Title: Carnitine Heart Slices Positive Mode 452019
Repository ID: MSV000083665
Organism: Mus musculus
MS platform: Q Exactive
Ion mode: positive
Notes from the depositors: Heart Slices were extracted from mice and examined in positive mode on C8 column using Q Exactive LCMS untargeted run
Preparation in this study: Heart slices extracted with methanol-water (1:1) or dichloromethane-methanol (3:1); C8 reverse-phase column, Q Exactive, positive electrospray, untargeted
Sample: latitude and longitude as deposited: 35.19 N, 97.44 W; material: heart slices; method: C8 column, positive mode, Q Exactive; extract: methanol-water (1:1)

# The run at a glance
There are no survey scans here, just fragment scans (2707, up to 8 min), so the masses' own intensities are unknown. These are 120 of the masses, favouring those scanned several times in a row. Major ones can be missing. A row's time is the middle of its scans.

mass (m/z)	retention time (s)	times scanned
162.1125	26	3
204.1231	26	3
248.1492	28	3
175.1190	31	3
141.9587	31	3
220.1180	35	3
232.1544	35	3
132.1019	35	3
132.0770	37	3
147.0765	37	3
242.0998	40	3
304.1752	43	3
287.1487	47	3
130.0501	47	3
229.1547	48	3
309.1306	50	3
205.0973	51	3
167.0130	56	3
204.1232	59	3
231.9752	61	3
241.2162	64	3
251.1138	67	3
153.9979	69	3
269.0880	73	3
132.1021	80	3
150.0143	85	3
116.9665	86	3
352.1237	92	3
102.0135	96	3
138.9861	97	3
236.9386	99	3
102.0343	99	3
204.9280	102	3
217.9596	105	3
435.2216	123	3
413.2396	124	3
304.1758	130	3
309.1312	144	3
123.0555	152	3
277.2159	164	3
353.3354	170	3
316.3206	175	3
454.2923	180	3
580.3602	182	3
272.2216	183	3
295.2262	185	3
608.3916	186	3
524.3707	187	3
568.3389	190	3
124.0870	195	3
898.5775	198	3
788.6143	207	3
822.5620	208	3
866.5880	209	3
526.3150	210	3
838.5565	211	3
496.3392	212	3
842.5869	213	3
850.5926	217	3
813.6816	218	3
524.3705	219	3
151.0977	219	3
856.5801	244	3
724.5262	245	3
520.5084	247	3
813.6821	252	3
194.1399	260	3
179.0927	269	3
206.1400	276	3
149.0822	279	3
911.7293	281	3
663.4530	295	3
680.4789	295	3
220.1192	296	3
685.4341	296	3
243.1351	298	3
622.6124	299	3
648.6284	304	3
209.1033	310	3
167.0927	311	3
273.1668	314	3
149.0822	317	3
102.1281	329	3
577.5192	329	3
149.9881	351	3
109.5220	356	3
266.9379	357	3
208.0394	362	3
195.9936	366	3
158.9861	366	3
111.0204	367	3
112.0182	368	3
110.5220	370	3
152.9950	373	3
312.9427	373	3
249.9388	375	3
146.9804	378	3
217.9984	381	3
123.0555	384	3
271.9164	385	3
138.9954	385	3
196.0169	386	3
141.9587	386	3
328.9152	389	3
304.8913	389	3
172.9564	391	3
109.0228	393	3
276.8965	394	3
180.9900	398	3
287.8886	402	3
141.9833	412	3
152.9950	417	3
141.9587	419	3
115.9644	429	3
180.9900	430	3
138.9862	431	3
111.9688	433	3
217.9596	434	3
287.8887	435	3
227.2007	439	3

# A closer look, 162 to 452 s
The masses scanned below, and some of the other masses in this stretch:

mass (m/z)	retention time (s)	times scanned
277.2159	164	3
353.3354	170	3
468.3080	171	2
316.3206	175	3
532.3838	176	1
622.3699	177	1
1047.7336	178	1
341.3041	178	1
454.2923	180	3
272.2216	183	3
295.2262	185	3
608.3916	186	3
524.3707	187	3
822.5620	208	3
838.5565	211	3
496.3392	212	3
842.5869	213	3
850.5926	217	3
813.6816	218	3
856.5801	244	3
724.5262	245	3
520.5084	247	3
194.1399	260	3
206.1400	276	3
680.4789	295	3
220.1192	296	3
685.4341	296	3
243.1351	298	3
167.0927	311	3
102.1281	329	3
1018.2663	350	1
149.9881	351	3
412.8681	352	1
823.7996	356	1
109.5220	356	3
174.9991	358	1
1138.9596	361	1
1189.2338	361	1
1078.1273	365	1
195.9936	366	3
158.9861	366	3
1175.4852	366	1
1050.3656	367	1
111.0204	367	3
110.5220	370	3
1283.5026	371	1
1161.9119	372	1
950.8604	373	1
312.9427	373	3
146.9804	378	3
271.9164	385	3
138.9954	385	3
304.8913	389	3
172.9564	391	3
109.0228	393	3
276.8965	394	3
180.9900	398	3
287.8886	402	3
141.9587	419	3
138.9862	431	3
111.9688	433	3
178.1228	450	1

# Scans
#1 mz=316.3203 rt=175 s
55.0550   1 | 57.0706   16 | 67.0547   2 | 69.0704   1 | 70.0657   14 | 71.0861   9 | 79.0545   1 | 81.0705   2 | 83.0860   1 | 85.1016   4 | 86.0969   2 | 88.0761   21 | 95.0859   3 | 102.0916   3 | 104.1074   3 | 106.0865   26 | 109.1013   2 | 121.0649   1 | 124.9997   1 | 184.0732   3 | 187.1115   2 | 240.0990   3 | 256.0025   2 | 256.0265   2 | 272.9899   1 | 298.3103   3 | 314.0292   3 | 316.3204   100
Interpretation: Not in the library, but it fragments like Lauryldiethanolamine (CCCCCCCCCCCCN(CCO)CCO) offset by +42.0470 = +C3H6. So [M+H]+ of C19H41NO2. The scaffold is a hypothesis.
Annotated peaks: 316.3204 = C19H42NO2+ precursor; 298.3103 = C19H40NO+ (H2O lost); 106.0865 = C4H12NO2+; 104.1074 = C5H14NO+; 102.0916 = C5H12NO+; 88.0761 = C4H10NO+; 85.1016 = C6H13+; 71.0861 = C5H11+; 70.0657 = C4H8N+; 69.0704 = C5H9+; 57.0706 = C4H9+; 55.0550 = C4H7+

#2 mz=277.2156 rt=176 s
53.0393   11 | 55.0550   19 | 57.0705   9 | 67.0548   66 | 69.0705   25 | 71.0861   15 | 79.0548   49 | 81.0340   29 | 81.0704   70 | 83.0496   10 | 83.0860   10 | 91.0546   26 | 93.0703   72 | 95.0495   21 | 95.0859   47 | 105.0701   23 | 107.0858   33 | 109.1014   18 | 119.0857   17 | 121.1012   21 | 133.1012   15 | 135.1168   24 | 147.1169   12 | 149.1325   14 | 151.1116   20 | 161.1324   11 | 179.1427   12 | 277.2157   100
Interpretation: Composition C18H29O2+; not identified further.
Annotated peaks: 277.2157 = C18H29O2+ precursor; 179.1427 = C12H19O+ (C6H10O lost); 161.1324 = C12H17+ (C6H12O2 lost); 151.1116 = C10H15O+ (C8H14O lost); 149.1325 = C11H17+ (C7H12O2 lost); 147.1169 = C11H15+ (C7H14O2 lost); 135.1168 = C10H15+ (C8H14O2 lost); 133.1012 = C10H13+ (C8H16O2 lost); 121.1012 = C9H13+ (C9H16O2 lost); 119.0857 = C9H11+ (C9H18O2 lost); 109.1014 = C8H13+ (C10H16O2 lost); 107.0858 = C8H11+ (C10H18O2 lost); 105.0701 = C8H9+ (C10H20O2 lost); 95.0859 = C7H11+ (C11H18O2 lost); 95.0495 = C6H7O+ (C12H22O lost); 93.0703 = C7H9+ (C11H20O2 lost); 91.0546 = C7H7+ (C11H22O2 lost); 83.0860 = C6H11+ (C12H18O2 lost); 83.0496 = C5H7O+ (C13H22O lost); 81.0704 = C6H9+ (C12H20O2 lost); 81.0340 = C5H5O+ (C13H24O lost); 79.0548 = C6H7+ (C12H22O2 lost); 71.0861 = C5H11+; 69.0705 = C5H9+; 67.0548 = C5H7+; 57.0705 = C4H9+; 55.0550 = C4H7+; 53.0393 = C4H5+

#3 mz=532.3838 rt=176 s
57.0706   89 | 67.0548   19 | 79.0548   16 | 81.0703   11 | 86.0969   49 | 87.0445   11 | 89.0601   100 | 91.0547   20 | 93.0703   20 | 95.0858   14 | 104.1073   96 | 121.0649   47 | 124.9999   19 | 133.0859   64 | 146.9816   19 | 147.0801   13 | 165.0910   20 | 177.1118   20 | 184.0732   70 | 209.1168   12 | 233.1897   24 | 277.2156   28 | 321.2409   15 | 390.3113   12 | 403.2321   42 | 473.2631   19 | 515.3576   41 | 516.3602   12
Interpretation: The ion is best explained as C28H54NO8+.
Annotated peaks: 515.3576 = C28H51O8+ (NH3 lost); 403.2321 = C20H35O8+ (C8H19N lost); 233.1897 = C16H25O+; 209.1168 = C12H17O3+; 165.0910 = C10H13O2+; 147.0801 = C10H11O+; 121.0649 = C8H9O+; 95.0858 = C7H11+; 93.0703 = C7H9+; 91.0547 = C7H7+; 87.0445 = C4H7O2+; 81.0703 = C6H9+; 79.0548 = C6H7+; 67.0548 = C5H7+; 57.0706 = C4H9+

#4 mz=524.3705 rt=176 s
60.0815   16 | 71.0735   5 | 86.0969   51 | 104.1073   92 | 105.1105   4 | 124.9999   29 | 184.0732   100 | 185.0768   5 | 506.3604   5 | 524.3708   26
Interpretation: Lipid: LPC 18:0 (C26H54NO7P, [M+H]+).
Annotated peaks: 524.3708 = C26H55NO7P+ precursor; 506.3604 = C26H53NO6P+ (H2O lost); 184.0732 = C5H15NO4P+; 124.9999 = C2H6O4P+; 104.1073 = C5H14NO+; 86.0969 = C5H12N+; 60.0815 = C3H10N+

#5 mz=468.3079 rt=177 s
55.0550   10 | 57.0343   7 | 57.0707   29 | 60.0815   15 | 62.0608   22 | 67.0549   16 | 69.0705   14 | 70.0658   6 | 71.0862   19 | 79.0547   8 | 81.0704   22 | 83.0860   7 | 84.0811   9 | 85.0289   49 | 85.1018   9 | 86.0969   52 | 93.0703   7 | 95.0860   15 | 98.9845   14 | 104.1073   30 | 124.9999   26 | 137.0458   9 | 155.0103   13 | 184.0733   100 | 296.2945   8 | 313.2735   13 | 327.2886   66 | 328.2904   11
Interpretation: Composition C22H47NO7P+; not identified further. Class: Glycerophospholipids.
Annotated peaks: 313.2735 = C19H37O3+ (C3H10NO4P lost); 296.2945 = C19H38NO+ (C3H9O6P lost); 184.0733 = C5H15NO4P+; 155.0103 = C3H8O5P+; 124.9999 = C2H6O4P+; 104.1073 = C5H14NO+; 98.9845 = H4O4P+; 95.0860 = C7H11+; 93.0703 = C7H9+; 86.0969 = C5H12N+; 85.1018 = C6H13+; 85.0289 = C4H5O2+; 84.0811 = C5H10N+; 83.0860 = C6H11+; 81.0704 = C6H9+; 79.0547 = C6H7+; 71.0862 = C5H11+; 70.0658 = C4H8N+; 69.0705 = C5H9+; 67.0549 = C5H7+; 62.0608 = C2H8NO+; 60.0815 = C3H10N+; 57.0707 = C4H9+; 57.0343 = C3H5O+; 55.0550 = C4H7+

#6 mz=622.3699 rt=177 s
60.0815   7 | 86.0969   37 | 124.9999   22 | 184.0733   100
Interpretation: Composition C30H57NO10P+; not identified further. Class: Glycerophospholipids.
Annotated peaks: 184.0733 = C5H15NO4P+; 124.9999 = C2H6O4P+; 86.0969 = C5H12N+; 60.0815 = C3H10N+

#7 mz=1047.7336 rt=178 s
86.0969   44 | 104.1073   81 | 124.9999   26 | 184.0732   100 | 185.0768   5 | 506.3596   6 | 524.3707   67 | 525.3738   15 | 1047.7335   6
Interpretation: Composition C52H109N2O14P2+; not identified further. Class: Glycerophospholipids.
Annotated peaks: 1047.7335 = C52H109N2O14P2+ precursor; 506.3596 = C26H53NO6P+; 184.0732 = C5H15NO4P+; 124.9999 = C2H6O4P+; 104.1073 = C5H14NO+; 86.0969 = C5H12N+

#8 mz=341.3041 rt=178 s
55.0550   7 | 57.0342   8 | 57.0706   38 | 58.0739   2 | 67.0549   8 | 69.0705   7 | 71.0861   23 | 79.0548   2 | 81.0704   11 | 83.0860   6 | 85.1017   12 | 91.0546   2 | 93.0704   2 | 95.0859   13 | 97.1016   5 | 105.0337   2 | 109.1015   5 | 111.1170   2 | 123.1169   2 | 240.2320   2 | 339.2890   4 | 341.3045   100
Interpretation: Composition C21H41O3+; not identified further. Class: Glycerolipids.
Annotated peaks: 341.3045 = C21H41O3+ precursor; 123.1169 = C9H15+; 111.1170 = C8H15+; 109.1015 = C8H13+; 97.1016 = C7H13+; 95.0859 = C7H11+; 93.0704 = C7H9+; 91.0546 = C7H7+; 85.1017 = C6H13+; 83.0860 = C6H11+; 81.0704 = C6H9+; 79.0548 = C6H7+; 71.0861 = C5H11+; 69.0705 = C5H9+; 67.0549 = C5H7+; 57.0706 = C4H9+; 57.0342 = C3H5O+; 55.0550 = C4H7+

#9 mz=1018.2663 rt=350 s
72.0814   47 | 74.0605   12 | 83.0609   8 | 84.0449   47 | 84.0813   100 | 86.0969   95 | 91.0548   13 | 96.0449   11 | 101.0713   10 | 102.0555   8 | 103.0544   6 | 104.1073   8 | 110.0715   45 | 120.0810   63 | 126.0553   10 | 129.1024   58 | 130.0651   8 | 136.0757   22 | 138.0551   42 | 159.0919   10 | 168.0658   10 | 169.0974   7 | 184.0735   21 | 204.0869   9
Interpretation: Fragments with one fitting formula: 159.0919 C10H11N2+, 130.0651 C9H8N+, 126.0553 C6H8NO2+, 120.0810 C8H10N+, 110.0715 C5H8N3+, 104.1073 C5H14NO+, 103.0544 C8H7+, 102.0555 C4H8NO2+, 101.0713 C4H9N2O+, 96.0449 C5H6NO+, 91.0548 C7H7+, 86.0969 C5H12N+, 84.0813 C5H10N+, 84.0449 C4H6NO+, 83.0609 C4H7N2+, 74.0605 C3H8NO+, 72.0814 C4H10N+.

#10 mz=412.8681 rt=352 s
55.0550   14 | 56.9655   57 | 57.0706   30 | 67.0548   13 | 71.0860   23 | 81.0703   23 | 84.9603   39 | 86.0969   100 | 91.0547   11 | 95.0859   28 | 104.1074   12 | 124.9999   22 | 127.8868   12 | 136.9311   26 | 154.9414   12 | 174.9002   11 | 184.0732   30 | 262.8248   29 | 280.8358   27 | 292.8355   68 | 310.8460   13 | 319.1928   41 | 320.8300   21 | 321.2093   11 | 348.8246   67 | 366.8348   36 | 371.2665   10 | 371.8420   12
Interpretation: Fragments with one fitting formula: 104.1074 C5H14NO+, 95.0859 C7H11+, 91.0547 C7H7+, 86.0969 C5H12N+, 81.0703 C6H9+, 71.0860 C5H11+, 67.0548 C5H7+, 57.0706 C4H9+, 55.0550 C4H7+.

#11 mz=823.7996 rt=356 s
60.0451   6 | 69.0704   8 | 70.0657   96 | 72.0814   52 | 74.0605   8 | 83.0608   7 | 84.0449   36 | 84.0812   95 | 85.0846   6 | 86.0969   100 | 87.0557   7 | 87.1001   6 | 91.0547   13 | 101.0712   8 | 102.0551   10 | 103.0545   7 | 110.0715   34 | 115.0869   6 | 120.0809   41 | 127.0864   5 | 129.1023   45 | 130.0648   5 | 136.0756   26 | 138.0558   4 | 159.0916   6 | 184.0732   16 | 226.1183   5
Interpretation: Fragments with one fitting formula: 159.0916 C10H11N2+, 120.0809 C8H10N+, 115.0869 C5H11N2O+, 110.0715 C5H8N3+, 103.0545 C8H7+, 102.0551 C4H8NO2+, 101.0712 C4H9N2O+, 91.0547 C7H7+, 87.0557 C3H7N2O+, 86.0969 C5H12N+, 84.0812 C5H10N+, 84.0449 C4H6NO+, 83.0608 C4H7N2+, 74.0605 C3H8NO+, 72.0814 C4H10N+, 70.0657 C4H8N+, 69.0704 C5H9+, 60.0451 C2H6NO+.

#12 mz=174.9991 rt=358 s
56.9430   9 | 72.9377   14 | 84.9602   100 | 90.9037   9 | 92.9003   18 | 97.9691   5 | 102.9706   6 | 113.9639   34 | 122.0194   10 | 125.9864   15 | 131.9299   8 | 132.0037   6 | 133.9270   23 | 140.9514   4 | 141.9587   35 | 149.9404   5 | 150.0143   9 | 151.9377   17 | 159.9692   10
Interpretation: Likely inorganic or metal-containing ion.

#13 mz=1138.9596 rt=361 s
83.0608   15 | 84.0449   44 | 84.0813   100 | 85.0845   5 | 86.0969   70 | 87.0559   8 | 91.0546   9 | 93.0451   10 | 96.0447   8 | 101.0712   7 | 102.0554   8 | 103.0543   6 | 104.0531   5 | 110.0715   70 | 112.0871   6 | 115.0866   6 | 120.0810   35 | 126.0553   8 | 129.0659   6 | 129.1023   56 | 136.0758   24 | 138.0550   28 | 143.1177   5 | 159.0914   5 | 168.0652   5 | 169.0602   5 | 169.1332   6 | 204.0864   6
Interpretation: Fragments with one fitting formula: 159.0914 C10H11N2+, 129.0659 C5H9N2O2+, 126.0553 C6H8NO2+, 120.0810 C8H10N+, 115.0866 C5H11N2O+, 112.0871 C5H10N3+, 110.0715 C5H8N3+, 103.0543 C8H7+, 102.0554 C4H8NO2+, 101.0712 C4H9N2O+, 96.0447 C5H6NO+, 93.0451 C5H5N2+, 91.0546 C7H7+, 87.0559 C3H7N2O+, 86.0969 C5H12N+, 84.0813 C5H10N+, 84.0449 C4H6NO+, 83.0608 C4H7N2+.

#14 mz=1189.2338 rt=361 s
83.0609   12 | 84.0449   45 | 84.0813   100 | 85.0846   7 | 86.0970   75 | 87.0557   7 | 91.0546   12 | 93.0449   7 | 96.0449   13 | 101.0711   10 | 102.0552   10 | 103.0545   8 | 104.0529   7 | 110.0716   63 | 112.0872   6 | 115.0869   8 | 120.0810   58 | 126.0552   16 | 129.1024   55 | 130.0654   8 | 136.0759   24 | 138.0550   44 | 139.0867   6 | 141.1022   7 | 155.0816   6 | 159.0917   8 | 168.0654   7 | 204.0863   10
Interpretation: Fragments with one fitting formula: 159.0917 C10H11N2+, 130.0654 C9H8N+, 126.0552 C6H8NO2+, 120.0810 C8H10N+, 115.0869 C5H11N2O+, 112.0872 C5H10N3+, 110.0716 C5H8N3+, 103.0545 C8H7+, 102.0552 C4H8NO2+, 101.0711 C4H9N2O+, 96.0449 C5H6NO+, 93.0449 C5H5N2+, 91.0546 C7H7+, 87.0557 C3H7N2O+, 86.0970 C5H12N+, 84.0813 C5H10N+, 84.0449 C4H6NO+, 83.0609 C4H7N2+.

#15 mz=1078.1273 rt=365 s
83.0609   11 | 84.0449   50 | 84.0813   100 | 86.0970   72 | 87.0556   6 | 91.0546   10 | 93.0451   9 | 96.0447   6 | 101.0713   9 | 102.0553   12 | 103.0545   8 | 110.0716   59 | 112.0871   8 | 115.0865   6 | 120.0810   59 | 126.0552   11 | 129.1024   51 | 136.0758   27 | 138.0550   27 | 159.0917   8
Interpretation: Fragments with one fitting formula: 159.0917 C10H11N2+, 126.0552 C6H8NO2+, 120.0810 C8H10N+, 115.0865 C5H11N2O+, 112.0871 C5H10N3+, 110.0716 C5H8N3+, 103.0545 C8H7+, 102.0553 C4H8NO2+, 101.0713 C4H9N2O+, 96.0447 C5H6NO+, 93.0451 C5H5N2+, 91.0546 C7H7+, 87.0556 C3H7N2O+, 86.0970 C5H12N+, 84.0813 C5H10N+, 84.0449 C4H6NO+, 83.0609 C4H7N2+.

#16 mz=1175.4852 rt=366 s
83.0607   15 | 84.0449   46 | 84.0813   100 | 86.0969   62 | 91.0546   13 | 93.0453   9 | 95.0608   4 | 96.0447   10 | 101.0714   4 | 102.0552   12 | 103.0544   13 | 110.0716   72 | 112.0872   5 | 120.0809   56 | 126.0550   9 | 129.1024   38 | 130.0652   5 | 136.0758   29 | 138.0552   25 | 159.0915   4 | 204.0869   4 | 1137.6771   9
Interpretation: Fragments with one fitting formula: 120.0809 C8H10N+, 110.0716 C5H8N3+, 103.0544 C8H7+, 102.0552 C4H8NO2+, 96.0447 C5H6NO+, 93.0453 C5H5N2+, 91.0546 C7H7+, 86.0969 C5H12N+, 84.0813 C5H10N+, 84.0449 C4H6NO+, 83.0607 C4H7N2+.

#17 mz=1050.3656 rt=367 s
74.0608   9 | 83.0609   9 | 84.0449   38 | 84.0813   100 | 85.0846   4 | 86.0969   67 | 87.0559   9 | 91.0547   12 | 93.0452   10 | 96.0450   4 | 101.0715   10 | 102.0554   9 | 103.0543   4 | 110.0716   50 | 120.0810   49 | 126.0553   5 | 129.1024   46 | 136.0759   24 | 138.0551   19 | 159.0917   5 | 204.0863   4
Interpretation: Fragments with one fitting formula: 136.0759 C8H10NO+, 120.0810 C8H10N+, 110.0716 C5H8N3+, 102.0554 C4H8NO2+, 101.0715 C4H9N2O+, 93.0452 C5H5N2+, 91.0547 C7H7+, 87.0559 C3H7N2O+, 86.0969 C5H12N+, 84.0813 C5H10N+, 84.0449 C4H6NO+, 83.0609 C4H7N2+, 74.0608 C3H8NO+.

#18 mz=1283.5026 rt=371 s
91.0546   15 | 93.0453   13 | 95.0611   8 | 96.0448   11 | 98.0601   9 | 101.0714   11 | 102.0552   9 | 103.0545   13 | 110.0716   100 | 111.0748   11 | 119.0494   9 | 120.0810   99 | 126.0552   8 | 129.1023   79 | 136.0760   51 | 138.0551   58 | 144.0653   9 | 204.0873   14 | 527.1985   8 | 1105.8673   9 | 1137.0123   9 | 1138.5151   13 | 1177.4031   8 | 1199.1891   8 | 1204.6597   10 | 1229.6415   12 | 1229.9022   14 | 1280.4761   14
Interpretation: Fragments with one fitting formula: 144.0653 C6H10NO3+, 136.0760 C8H10NO+, 126.0552 C6H8NO2+, 120.0810 C8H10N+, 110.0716 C5H8N3+, 103.0545 C8H7+, 102.0552 C4H8NO2+, 101.0714 C4H9N2O+, 96.0448 C5H6NO+, 95.0611 C5H7N2+, 93.0453 C5H5N2+, 91.0546 C7H7+.

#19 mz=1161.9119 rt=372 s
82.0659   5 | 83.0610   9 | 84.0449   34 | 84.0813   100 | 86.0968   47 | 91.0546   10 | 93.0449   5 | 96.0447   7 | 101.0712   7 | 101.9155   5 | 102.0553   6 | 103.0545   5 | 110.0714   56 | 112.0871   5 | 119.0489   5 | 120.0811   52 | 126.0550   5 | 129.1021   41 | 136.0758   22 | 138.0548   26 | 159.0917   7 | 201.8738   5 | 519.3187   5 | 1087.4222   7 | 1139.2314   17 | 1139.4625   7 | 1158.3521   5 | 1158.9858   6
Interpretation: Fragments with one fitting formula: 159.0917 C10H11N2+, 120.0811 C8H10N+, 112.0871 C5H10N3+, 110.0714 C5H8N3+, 103.0545 C8H7+, 102.0553 C4H8NO2+, 101.0712 C4H9N2O+, 96.0447 C5H6NO+, 91.0546 C7H7+, 86.0968 C5H12N+, 84.0813 C5H10N+, 84.0449 C4H6NO+, 83.0610 C4H7N2+.

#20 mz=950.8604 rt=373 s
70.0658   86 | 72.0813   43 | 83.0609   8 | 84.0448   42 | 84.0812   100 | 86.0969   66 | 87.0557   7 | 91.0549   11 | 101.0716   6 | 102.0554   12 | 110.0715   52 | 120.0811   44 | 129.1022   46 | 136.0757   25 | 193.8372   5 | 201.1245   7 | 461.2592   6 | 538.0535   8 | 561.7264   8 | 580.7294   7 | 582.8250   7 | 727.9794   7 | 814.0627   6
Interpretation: Fragments with one fitting formula: 120.0811 C8H10N+, 110.0715 C5H8N3+, 102.0554 C4H8NO2+, 101.0716 C4H9N2O+, 91.0549 C7H7+, 87.0557 C3H7N2O+, 86.0969 C5H12N+, 84.0812 C5H10N+, 84.0448 C4H6NO+, 83.0609 C4H7N2+, 72.0813 C4H10N+, 70.0658 C4H8N+.

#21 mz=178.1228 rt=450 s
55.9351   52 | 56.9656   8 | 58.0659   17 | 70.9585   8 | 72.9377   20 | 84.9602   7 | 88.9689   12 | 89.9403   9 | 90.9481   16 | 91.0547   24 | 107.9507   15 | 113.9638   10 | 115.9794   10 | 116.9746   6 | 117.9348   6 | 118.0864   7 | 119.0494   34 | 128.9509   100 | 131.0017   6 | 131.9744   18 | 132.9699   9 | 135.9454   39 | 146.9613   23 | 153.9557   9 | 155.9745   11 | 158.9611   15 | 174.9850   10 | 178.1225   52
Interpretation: Tentative composition C11H16NO+. The call may need more than this one scan. Much of the strong signal is not assigned to this ion.

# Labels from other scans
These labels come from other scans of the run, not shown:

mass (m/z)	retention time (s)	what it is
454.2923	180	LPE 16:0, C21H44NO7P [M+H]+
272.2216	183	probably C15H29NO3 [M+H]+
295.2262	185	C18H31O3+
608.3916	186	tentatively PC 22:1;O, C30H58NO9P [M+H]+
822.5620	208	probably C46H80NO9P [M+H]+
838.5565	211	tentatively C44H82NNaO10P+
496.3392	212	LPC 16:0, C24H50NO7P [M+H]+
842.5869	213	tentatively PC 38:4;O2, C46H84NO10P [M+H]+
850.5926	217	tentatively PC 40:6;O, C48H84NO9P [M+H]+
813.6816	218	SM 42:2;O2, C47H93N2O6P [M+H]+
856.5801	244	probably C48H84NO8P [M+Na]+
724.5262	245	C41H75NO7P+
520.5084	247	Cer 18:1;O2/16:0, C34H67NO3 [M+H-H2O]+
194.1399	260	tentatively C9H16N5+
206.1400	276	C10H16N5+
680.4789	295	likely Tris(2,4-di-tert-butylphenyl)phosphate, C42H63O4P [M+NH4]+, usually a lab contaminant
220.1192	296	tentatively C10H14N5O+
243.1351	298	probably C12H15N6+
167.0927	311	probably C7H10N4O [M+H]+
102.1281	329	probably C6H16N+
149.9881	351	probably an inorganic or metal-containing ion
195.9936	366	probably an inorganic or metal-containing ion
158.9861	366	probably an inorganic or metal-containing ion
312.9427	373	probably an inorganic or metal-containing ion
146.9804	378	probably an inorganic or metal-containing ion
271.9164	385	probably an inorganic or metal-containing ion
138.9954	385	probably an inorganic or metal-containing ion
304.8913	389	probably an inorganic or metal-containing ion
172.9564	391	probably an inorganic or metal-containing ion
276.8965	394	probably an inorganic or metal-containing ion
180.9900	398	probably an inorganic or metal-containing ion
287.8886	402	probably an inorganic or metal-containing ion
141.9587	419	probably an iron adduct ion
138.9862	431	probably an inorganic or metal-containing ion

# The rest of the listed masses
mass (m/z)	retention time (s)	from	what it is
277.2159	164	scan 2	C18H29O2+
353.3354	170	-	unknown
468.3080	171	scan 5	C22H47NO7P+
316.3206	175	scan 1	probably C19H41NO2 [M+H]+
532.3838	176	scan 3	C28H54NO8+, in a PEG-type series, so probably a contaminant
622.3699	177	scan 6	C30H57NO10P+
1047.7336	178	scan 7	C52H109N2O14P2+
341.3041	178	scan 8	C21H41O3+
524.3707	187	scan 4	LPC 18:0, C26H54NO7P [M+H]+
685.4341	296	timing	probably [M+Na]+ of the molecule that gives 680.4789 (likely Tris(2,4-di-tert-butylphenyl)phosphate), usually a lab contaminant
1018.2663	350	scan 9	unknown
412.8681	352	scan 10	unknown
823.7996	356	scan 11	unknown
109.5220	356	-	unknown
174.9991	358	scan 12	probably an inorganic or metal-containing ion
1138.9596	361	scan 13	unknown
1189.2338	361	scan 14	unknown
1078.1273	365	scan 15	unknown
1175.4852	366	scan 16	unknown
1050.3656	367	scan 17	unknown
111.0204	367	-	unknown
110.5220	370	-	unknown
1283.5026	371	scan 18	unknown
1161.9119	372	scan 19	unknown
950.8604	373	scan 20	unknown
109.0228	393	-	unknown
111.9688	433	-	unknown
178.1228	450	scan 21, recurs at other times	tentatively C11H16NO+ (the spectrum may be mixed) (perhaps background, or a peak's tail)

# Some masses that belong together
- At 295 s, 2 masses probably come from one molecule, likely Tris(2,4-di-tert-butylphenyl)phosphate (C42H63O4P), usually a lab contaminant: 680.4789 [M+NH4]+ and 685.4341 [M+Na]+.